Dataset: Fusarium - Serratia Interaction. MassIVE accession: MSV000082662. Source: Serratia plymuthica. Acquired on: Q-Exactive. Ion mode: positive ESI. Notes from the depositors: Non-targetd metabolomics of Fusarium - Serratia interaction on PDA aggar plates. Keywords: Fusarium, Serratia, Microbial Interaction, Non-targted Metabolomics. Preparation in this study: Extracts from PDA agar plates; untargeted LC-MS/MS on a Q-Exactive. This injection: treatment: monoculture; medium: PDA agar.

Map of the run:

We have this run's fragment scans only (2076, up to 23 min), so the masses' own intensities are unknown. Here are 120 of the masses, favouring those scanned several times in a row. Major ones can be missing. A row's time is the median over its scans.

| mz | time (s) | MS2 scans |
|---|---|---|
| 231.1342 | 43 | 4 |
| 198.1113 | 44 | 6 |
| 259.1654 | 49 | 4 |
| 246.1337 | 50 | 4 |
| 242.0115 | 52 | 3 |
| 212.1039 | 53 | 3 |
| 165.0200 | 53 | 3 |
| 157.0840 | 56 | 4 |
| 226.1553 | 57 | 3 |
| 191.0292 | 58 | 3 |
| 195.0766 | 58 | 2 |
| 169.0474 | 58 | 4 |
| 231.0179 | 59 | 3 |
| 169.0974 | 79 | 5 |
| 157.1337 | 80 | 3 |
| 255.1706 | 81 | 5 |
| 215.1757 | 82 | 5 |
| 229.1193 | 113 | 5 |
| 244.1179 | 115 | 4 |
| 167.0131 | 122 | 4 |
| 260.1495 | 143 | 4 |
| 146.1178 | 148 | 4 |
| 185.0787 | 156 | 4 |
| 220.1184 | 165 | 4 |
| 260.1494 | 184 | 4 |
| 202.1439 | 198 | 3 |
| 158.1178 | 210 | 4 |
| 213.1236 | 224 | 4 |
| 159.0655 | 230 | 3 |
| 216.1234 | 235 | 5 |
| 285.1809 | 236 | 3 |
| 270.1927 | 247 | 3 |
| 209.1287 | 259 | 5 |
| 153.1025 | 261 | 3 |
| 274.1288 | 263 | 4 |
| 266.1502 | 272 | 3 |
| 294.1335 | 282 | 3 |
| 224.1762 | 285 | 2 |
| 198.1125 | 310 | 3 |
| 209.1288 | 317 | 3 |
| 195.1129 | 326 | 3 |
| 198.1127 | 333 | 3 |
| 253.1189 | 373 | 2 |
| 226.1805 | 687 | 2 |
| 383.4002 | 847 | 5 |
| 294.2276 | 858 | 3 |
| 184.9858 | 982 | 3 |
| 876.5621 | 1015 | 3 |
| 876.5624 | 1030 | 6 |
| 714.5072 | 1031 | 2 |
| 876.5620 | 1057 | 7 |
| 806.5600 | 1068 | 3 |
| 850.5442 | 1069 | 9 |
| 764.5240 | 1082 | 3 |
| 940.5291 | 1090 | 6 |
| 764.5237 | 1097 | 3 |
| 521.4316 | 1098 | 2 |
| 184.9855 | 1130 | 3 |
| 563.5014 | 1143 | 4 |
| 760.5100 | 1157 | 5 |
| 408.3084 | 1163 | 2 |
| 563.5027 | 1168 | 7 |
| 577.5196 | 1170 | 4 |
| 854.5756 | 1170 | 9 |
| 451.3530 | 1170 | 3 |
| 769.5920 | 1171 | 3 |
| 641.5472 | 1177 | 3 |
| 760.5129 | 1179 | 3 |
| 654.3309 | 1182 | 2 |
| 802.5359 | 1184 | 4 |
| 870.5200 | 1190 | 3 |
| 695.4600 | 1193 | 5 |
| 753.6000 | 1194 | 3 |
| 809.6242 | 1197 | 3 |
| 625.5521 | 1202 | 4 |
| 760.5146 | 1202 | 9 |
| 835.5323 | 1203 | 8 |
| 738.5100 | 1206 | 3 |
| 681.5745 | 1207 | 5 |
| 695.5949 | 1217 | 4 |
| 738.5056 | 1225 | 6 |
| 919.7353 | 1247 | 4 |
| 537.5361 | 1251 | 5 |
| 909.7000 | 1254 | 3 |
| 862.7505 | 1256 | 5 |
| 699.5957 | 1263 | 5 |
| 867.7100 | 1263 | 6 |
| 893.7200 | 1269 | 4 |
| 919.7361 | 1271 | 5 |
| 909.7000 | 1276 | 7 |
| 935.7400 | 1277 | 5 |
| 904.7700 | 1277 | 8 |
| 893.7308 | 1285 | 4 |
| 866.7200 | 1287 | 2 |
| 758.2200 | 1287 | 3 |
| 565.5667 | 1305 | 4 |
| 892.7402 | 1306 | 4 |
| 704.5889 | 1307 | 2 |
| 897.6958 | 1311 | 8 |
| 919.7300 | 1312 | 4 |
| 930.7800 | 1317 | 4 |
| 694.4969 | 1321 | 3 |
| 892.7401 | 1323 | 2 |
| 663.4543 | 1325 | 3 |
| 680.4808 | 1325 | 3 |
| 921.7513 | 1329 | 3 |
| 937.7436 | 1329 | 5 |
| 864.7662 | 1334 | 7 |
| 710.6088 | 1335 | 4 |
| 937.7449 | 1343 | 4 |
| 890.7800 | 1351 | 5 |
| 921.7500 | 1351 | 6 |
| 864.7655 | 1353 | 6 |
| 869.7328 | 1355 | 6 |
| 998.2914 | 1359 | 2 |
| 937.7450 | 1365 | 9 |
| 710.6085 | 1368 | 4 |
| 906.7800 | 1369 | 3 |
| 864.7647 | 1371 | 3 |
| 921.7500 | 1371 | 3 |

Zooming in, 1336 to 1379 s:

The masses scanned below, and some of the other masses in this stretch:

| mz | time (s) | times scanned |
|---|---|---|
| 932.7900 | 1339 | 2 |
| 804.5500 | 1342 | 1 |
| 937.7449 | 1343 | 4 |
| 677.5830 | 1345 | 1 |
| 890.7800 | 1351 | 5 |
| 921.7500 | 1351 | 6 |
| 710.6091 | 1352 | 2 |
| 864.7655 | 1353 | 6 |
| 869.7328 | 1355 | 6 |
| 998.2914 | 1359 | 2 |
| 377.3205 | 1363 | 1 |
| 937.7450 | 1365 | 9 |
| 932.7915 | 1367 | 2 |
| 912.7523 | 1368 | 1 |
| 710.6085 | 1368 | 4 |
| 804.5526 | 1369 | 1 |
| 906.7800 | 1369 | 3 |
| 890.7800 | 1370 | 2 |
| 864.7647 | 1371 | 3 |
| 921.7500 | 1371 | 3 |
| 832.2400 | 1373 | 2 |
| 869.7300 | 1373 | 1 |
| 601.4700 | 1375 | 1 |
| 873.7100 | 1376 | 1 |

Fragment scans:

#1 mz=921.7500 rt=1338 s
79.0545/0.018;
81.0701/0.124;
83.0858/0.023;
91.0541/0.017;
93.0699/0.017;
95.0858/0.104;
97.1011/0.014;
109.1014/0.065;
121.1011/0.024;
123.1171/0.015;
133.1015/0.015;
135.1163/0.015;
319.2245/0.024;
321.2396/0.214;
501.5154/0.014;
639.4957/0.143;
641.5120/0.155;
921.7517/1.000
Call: Best ion formula, uncertain: C57H102NaO7+.
Annotated peaks:
  921.7517 C57H102NaO7+ (precursor)
  321.2396 C18H34NaO3+
  319.2245 C18H32NaO3+
  135.1163 C10H15+
  133.1015 C10H13+
  123.1171 C9H15+
  121.1011 C9H13+
  109.1014 C8H13+
  97.1011 C7H13+
  95.0858 C7H11+
  93.0699 C7H9+
  91.0541 C7H7+
  83.0858 C6H11+
  81.0701 C6H9+
  79.0545 C6H7+

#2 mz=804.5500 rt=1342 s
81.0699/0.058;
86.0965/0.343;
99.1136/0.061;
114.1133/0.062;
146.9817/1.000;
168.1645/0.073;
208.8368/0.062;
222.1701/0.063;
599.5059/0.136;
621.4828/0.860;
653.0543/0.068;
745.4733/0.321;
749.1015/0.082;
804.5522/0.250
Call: C44H80NNaO8P+; most likely C44H80NO8P as [M+Na]+. No structure assigned. Likely class: Glycerophospholipids.
Annotated peaks:
  804.5522 C44H80NNaO8P+ (precursor)
  599.5059 C39H67O4+
  222.1701 C10H24NO4+
  146.9817 C2H5NaO4P+
  86.0965 C5H12N+
  81.0699 C6H9+

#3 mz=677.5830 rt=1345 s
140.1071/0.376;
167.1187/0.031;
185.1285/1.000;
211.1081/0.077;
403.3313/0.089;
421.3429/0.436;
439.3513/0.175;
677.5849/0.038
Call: Best ion formula, uncertain: C41H77N2O5+. This ion alone may not settle the call.
Annotated peaks:
  677.5849 C41H77N2O5+ (precursor)
  439.3513 C25H47N2O4+
  421.3429 C25H45N2O3+
  403.3313 C25H43N2O2+
  211.1081 C10H15N2O3+
  185.1285 C9H17N2O2+
  140.1071 C8H14NO+

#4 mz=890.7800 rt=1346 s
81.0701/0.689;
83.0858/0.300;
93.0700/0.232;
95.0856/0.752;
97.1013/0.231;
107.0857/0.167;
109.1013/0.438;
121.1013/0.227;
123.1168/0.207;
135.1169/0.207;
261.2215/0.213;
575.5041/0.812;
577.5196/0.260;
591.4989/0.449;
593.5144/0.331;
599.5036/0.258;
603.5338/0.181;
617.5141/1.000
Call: Best ion formula, uncertain: C55H104NO7+.
Annotated peaks:
  617.5141 C39H69O5+
  603.5338 C39H71O4+
  593.5144 C37H69O5+
  591.4989 C37H67O5+
  577.5196 C37H69O4+
  575.5041 C37H67O4+
  261.2215 C18H29O+
  135.1169 C10H15+
  123.1168 C9H15+
  121.1013 C9H13+
  109.1013 C8H13+
  107.0857 C8H11+
  97.1013 C7H13+
  95.0856 C7H11+
  93.0700 C7H9+
  83.0858 C6H11+
  81.0701 C6H9+

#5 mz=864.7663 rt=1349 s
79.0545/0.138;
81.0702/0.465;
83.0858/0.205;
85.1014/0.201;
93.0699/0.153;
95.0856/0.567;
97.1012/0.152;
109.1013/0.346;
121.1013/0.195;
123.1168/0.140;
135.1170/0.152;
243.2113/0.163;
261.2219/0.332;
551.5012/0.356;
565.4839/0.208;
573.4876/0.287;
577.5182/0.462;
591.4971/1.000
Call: Best ion formula, uncertain: C53H102NO7+.
Annotated peaks:
  591.4971 C37H67O5+
  577.5182 C37H69O4+
  565.4839 C35H65O5+
  551.5012 C35H67O4+
  261.2219 C18H29O+
  243.2113 C18H27+
  135.1170 C10H15+
  123.1168 C9H15+
  121.1013 C9H13+
  109.1013 C8H13+
  97.1012 C7H13+
  95.0856 C7H11+
  93.0699 C7H9+
  85.1014 C6H13+
  83.0858 C6H11+
  81.0702 C6H9+
  79.0545 C6H7+

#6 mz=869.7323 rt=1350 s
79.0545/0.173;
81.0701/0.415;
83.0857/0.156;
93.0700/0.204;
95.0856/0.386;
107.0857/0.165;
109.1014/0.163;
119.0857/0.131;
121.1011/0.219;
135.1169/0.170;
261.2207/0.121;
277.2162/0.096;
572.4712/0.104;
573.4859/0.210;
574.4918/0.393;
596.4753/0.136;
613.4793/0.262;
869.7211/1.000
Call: Low-mass fragments fit 135.1169 C10H15+, 121.1011 C9H13+, 119.0857 C9H11+, 109.1014 C8H13+, 107.0857 C8H11+, 95.0856 C7H11+, 93.0700 C7H9+, 83.0857 C6H11+, 81.0701 C6H9+, 79.0545 C6H7+.

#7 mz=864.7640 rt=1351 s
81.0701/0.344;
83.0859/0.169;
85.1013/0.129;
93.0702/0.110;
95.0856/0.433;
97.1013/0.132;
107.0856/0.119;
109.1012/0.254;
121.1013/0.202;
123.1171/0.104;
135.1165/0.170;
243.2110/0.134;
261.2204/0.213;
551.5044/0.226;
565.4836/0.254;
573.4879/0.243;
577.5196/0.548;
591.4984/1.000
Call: Best ion formula, uncertain: C53H102NO7+.
Annotated peaks:
  591.4984 C37H67O5+
  577.5196 C37H69O4+
  565.4836 C35H65O5+
  551.5044 C35H67O4+
  261.2204 C18H29O+
  243.2110 C18H27+
  135.1165 C10H15+
  123.1171 C9H15+
  121.1013 C9H13+
  109.1012 C8H13+
  107.0856 C8H11+
  97.1013 C7H13+
  95.0856 C7H11+
  93.0702 C7H9+
  85.1013 C6H13+
  83.0859 C6H11+
  81.0701 C6H9+

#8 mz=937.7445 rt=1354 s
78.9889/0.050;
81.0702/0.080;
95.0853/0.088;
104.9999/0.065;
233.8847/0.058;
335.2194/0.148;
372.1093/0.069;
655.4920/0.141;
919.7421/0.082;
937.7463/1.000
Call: Best ion formula, uncertain: C54H101N2O10+.
Possible structures for C54H97NO10 [M+NH4]+ (probability):
  CCCCCC=CCCC=CC(O)C(COC1OC(CO)C(O)C(O)C1O)NC(=O)CCCCCCCCCC=CCC=CCCCCCOC(=O)CCCCCCCCCCCCC (0.21)
  CCCCCCCCC=CCC=CCC(O)C(=O)NC(COC1OC(CO)C(O)C(O)C1OC(=O)CCCCCC=CCCCCCCCC)C(O)C=CCCCCCCCCCCC (0.04)
  CCCCCC=CCCC=CC(O)C(COC1OC(CO)C(O)C(O)C1O)NC(=O)CCCCCCCC=CCCCCCOC(=O)CCCCCCCC=CCCCCCCCCC (0.03)
  other (0.72)
Annotated peaks:
  937.7463 C54H101N2O10+ (precursor)
  655.4920 C36H67N2O8+
  335.2194 C15H31N2O6+
  95.0853 C7H11+
  81.0702 C6H9+

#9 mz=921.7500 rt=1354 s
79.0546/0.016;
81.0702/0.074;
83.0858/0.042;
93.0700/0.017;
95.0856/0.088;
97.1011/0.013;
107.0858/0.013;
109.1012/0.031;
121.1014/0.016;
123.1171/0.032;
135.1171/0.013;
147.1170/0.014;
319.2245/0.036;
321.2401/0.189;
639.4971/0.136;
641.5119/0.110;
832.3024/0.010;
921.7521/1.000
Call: Best ion formula, uncertain: C57H102NaO7+.
Annotated peaks:
  921.7521 C57H102NaO7+ (precursor)
  321.2401 C18H34NaO3+
  319.2245 C18H32NaO3+
  147.1170 C11H15+
  135.1171 C10H15+
  123.1171 C9H15+
  121.1014 C9H13+
  109.1012 C8H13+
  107.0858 C8H11+
  97.1011 C7H13+
  95.0856 C7H11+
  93.0700 C7H9+
  83.0858 C6H11+
  81.0702 C6H9+
  79.0546 C6H7+

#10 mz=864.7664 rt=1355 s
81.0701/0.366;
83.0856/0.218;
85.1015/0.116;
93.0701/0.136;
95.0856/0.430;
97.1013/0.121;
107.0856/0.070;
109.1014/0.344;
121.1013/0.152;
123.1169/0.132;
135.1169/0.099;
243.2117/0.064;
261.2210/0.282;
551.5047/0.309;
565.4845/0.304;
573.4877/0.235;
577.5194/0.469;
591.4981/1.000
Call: Best ion formula, uncertain: C53H102NO7+.
Annotated peaks:
  591.4981 C37H67O5+
  577.5194 C37H69O4+
  565.4845 C35H65O5+
  551.5047 C35H67O4+
  261.2210 C18H29O+
  243.2117 C18H27+
  135.1169 C10H15+
  123.1169 C9H15+
  121.1013 C9H13+
  109.1014 C8H13+
  107.0856 C8H11+
  97.1013 C7H13+
  95.0856 C7H11+
  93.0701 C7H9+
  85.1015 C6H13+
  83.0856 C6H11+
  81.0701 C6H9+

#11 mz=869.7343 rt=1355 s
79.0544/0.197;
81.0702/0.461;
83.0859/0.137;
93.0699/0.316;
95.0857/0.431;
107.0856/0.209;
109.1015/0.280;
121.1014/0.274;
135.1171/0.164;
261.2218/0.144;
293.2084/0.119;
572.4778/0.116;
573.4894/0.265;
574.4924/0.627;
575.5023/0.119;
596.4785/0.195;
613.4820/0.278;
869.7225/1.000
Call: Low-mass fragments fit 135.1171 C10H15+, 121.1014 C9H13+, 109.1015 C8H13+, 107.0856 C8H11+, 95.0857 C7H11+, 93.0699 C7H9+, 83.0859 C6H11+, 81.0702 C6H9+, 79.0544 C6H7+.

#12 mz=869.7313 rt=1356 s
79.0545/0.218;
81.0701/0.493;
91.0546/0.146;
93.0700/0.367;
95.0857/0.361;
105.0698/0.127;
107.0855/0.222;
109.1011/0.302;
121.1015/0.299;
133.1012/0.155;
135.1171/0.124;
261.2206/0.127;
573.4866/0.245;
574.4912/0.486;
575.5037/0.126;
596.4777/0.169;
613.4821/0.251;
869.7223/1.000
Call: Low-mass fragments fit 135.1171 C10H15+, 133.1012 C10H13+, 121.1015 C9H13+, 109.1011 C8H13+, 107.0855 C8H11+, 105.0698 C8H9+, 95.0857 C7H11+, 93.0700 C7H9+, 91.0546 C7H7+, 81.0701 C6H9+, 79.0545 C6H7+.

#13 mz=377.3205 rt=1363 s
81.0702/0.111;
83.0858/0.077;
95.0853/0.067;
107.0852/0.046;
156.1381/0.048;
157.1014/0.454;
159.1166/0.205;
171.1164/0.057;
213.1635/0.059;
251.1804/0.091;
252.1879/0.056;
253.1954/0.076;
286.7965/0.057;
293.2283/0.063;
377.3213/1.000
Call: Composition C28H41+; not identified further. Likely class: Steroids and steroid derivatives.
Annotated peaks:
  377.3213 C28H41+ (precursor)
  253.1954 C19H25+
  252.1879 C19H24+•
  251.1804 C19H23+
  213.1635 C16H21+
  171.1164 C13H15+
  159.1166 C12H15+
  157.1014 C12H13+
  107.0852 C8H11+
  95.0853 C7H11+
  83.0858 C6H11+
  81.0702 C6H9+

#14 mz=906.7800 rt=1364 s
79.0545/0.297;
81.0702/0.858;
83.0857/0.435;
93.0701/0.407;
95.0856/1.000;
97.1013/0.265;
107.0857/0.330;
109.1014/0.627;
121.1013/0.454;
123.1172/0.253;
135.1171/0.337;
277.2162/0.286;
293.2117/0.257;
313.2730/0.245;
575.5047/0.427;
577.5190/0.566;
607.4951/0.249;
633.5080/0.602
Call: Best ion formula, uncertain: C55H104NO8+.
Annotated peaks:
  633.5080 C39H69O6+
  607.4951 C37H67O6+
  577.5190 C37H69O4+
  575.5047 C37H67O4+
  313.2730 C19H37O3+
  293.2117 C18H29O3+
  277.2162 C18H29O2+
  135.1171 C10H15+
  123.1172 C9H15+
  121.1013 C9H13+
  109.1014 C8H13+
  107.0857 C8H11+
  97.1013 C7H13+
  95.0856 C7H11+
  93.0701 C7H9+
  83.0857 C6H11+
  81.0702 C6H9+
  79.0545 C6H7+

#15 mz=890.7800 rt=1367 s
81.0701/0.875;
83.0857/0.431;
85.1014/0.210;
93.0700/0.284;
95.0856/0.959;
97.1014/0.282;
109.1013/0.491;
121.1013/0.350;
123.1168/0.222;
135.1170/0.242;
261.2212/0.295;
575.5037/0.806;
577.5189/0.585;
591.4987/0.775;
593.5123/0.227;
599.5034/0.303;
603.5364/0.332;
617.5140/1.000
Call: Best ion formula, uncertain: C55H104NO7+.
Annotated peaks:
  617.5140 C39H69O5+
  603.5364 C39H71O4+
  593.5123 C37H69O5+
  591.4987 C37H67O5+
  577.5189 C37H69O4+
  575.5037 C37H67O4+
  261.2212 C18H29O+
  135.1170 C10H15+
  123.1168 C9H15+
  121.1013 C9H13+
  109.1013 C8H13+
  97.1014 C7H13+
  95.0856 C7H11+
  93.0700 C7H9+
  85.1014 C6H13+
  83.0857 C6H11+
  81.0701 C6H9+

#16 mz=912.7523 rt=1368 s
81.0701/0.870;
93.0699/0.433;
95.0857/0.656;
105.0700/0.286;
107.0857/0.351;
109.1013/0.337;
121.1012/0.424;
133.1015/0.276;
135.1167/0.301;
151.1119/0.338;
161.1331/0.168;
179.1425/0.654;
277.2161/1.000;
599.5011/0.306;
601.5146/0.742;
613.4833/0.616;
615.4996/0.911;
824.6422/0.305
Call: Low-mass fragments fit 161.1331 C12H17+, 151.1119 C10H15O+, 135.1167 C10H15+, 133.1015 C10H13+, 121.1012 C9H13+, 109.1013 C8H13+, 107.0857 C8H11+, 105.0700 C8H9+, 95.0857 C7H11+, 93.0699 C7H9+, 81.0701 C6H9+.

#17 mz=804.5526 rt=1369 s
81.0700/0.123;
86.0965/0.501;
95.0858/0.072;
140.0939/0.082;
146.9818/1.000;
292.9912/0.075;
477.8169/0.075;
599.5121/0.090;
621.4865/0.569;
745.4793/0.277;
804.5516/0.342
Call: A weak lead: PC 36:4, C44H80NO8P, [M+Na]+.
Annotated peaks:
  804.5516 C44H80NNaO8P+ (precursor)
  745.4793 C41H71NaO8P+ (loss of C3H9N)
  146.9818 C2H5NaO4P+
  95.0858 C7H11+
  86.0965 C5H12N+
  81.0700 C6H9+

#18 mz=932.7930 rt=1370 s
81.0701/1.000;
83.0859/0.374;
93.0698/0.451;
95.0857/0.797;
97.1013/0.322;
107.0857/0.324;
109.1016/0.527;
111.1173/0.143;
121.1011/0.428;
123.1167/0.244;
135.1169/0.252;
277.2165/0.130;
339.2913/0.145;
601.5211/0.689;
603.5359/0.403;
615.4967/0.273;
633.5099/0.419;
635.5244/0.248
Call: C57H106NO8+; most likely C57H102O8 as [M+NH4]+. No structure assigned. Likely class: Glycerolipids.
Annotated peaks:
  635.5244 C39H71O6+
  633.5099 C39H69O6+
  615.4967 C39H67O5+
  603.5359 C39H71O4+
  601.5211 C39H69O4+
  339.2913 C21H39O3+
  277.2165 C18H29O2+
  135.1169 C10H15+
  123.1167 C9H15+
  121.1011 C9H13+
  111.1173 C8H15+
  109.1016 C8H13+
  107.0857 C8H11+
  97.1013 C7H13+
  95.0857 C7H11+
  93.0698 C7H9+
  83.0859 C6H11+
  81.0701 C6H9+

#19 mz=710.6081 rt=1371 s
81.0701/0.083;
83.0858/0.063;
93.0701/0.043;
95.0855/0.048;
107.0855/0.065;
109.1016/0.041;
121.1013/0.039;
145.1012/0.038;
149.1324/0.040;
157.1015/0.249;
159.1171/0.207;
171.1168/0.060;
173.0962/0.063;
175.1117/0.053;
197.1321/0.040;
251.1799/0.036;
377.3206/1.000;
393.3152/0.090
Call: C46H80NO4+; most likely C46H76O4 as [M+NH4]+. No structure assigned. Likely class: Steroids and steroid derivatives.
Possible structures for C46H76O4 [M+NH4]+ (probability):
  CCCCCC=CCC=CCCCCCCCC(=O)OC1C=C2C3CCC(C(C)C=CC(C)C(C)C)C3(C)CCC2C2(C)CCC(O)CC12O (0.06)
  CCCCCCCCC=CCCCCCCCC(=O)OC1CCC2(C)C3CCC4(C)C(C(C)C=CC(C)C(C)C)CCC4C34C=CC2(C1)OO4 (in silico) (0.06)
  CCCCCCCCC=CCCCCCCCC(=O)OC1C2=C(CCC3(C)C2CCC3C(C)C=CC(C)C(C)C)C2(C)CCC(O)CC23OC13 (in silico) (0.04)
  other (0.84)
Annotated peaks:
  393.3152 C28H41O+
  377.3206 C28H41+
  175.1117 C12H15O+
  173.0962 C12H13O+
  171.1168 C13H15+
  159.1171 C12H15+
  157.1015 C12H13+
  149.1324 C11H17+
  109.1016 C8H13+
  107.0855 C8H11+
  95.0855 C7H11+
  93.0701 C7H9+
  83.0858 C6H11+
  81.0701 C6H9+

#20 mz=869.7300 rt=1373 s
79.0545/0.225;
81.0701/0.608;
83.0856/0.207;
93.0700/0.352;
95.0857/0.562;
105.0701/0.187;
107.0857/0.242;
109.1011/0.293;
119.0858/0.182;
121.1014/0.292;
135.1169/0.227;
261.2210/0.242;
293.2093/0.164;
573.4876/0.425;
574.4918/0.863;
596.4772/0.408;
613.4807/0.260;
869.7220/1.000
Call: Low-mass fragments fit 135.1169 C10H15+, 121.1014 C9H13+, 119.0858 C9H11+, 109.1011 C8H13+, 107.0857 C8H11+, 105.0701 C8H9+, 95.0857 C7H11+, 93.0700 C7H9+, 83.0856 C6H11+, 81.0701 C6H9+, 79.0545 C6H7+.

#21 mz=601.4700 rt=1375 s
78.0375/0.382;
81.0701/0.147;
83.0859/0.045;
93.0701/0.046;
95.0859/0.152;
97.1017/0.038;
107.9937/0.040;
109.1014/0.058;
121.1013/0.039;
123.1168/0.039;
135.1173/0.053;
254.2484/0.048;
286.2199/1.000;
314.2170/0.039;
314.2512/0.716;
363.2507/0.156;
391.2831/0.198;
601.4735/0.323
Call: Low-mass fragments fit 135.1173 C10H15+, 109.1014 C8H13+, 95.0859 C7H11+, 81.0701 C6H9+.

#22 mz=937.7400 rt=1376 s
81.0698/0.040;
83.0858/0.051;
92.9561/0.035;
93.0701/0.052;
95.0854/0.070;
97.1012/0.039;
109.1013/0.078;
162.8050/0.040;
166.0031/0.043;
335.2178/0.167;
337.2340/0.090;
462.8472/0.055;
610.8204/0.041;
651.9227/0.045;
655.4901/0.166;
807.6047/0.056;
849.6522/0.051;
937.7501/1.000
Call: Comes out with scan 18, and together they fit one molecule, C57H102O8, as [M+NH4]+ there and [M+Na]+ here. Going by this scan only: Best ion formula, uncertain: C57H100NaO8+. The selected precursor is its M+2 isotope peak.

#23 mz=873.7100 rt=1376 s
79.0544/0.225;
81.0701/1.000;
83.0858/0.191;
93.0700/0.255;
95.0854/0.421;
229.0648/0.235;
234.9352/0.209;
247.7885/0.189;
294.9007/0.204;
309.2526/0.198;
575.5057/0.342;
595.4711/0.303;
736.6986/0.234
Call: Low-mass fragments fit 95.0854 C7H11+, 93.0700 C7H9+, 83.0858 C6H11+, 81.0701 C6H9+, 79.0544 C6H7+.

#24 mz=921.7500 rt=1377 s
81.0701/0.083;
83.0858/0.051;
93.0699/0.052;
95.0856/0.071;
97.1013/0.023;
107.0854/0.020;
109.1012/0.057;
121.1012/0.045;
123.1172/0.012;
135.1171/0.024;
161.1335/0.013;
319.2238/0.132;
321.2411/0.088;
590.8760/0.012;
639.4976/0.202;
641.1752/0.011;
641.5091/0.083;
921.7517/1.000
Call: Best ion formula, uncertain: C57H102NaO7+.
Annotated peaks:
  921.7517 C57H102NaO7+ (precursor)
  641.5091 C39H70NaO5+
  319.2238 C18H32NaO3+
  161.1335 C12H17+
  135.1171 C10H15+
  123.1172 C9H15+
  121.1012 C9H13+
  109.1012 C8H13+
  107.0854 C8H11+
  97.1013 C7H13+
  95.0856 C7H11+
  93.0699 C7H9+
  83.0858 C6H11+
  81.0701 C6H9+

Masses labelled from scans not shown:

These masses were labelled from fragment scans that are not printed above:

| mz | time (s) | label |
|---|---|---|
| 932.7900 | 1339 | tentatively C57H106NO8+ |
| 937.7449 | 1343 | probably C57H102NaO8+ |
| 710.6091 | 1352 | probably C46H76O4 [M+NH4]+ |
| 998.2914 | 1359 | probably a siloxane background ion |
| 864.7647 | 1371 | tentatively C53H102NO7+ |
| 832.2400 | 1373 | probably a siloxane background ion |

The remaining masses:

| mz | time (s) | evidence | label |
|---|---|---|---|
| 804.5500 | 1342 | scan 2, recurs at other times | probably C44H80NO8P [M+Na]+ (perhaps background, or a peak's tail) |
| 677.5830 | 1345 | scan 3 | tentatively C41H77N2O5+ |
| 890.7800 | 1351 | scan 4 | tentatively C55H104NO7+ |
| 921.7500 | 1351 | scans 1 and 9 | tentatively C57H102NaO7+ |
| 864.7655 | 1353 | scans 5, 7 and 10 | tentatively C53H102NO7+ |
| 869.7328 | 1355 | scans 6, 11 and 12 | no label |
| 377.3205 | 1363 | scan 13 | C28H41+ |
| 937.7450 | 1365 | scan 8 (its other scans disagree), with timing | tentatively C54H101N2O10+, though it may just be [M+Na]+ of the molecule that gives 932.7915 (C57H102O8) |
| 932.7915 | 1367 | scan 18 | probably C57H102O8 [M+NH4]+ |
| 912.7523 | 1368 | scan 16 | no label |
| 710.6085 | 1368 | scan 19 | probably C46H76O4 [M+NH4]+ |
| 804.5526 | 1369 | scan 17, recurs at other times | tentatively PC 36:4, C44H80NO8P [M+Na]+ (perhaps background, or a peak's tail) |
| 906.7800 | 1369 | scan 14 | tentatively C55H104NO8+ |
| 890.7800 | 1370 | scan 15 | tentatively C55H104NO7+ |
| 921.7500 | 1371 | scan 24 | tentatively C57H102NaO7+ |
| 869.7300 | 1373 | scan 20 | no label |
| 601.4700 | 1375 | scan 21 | no label |
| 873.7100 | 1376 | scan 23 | no label |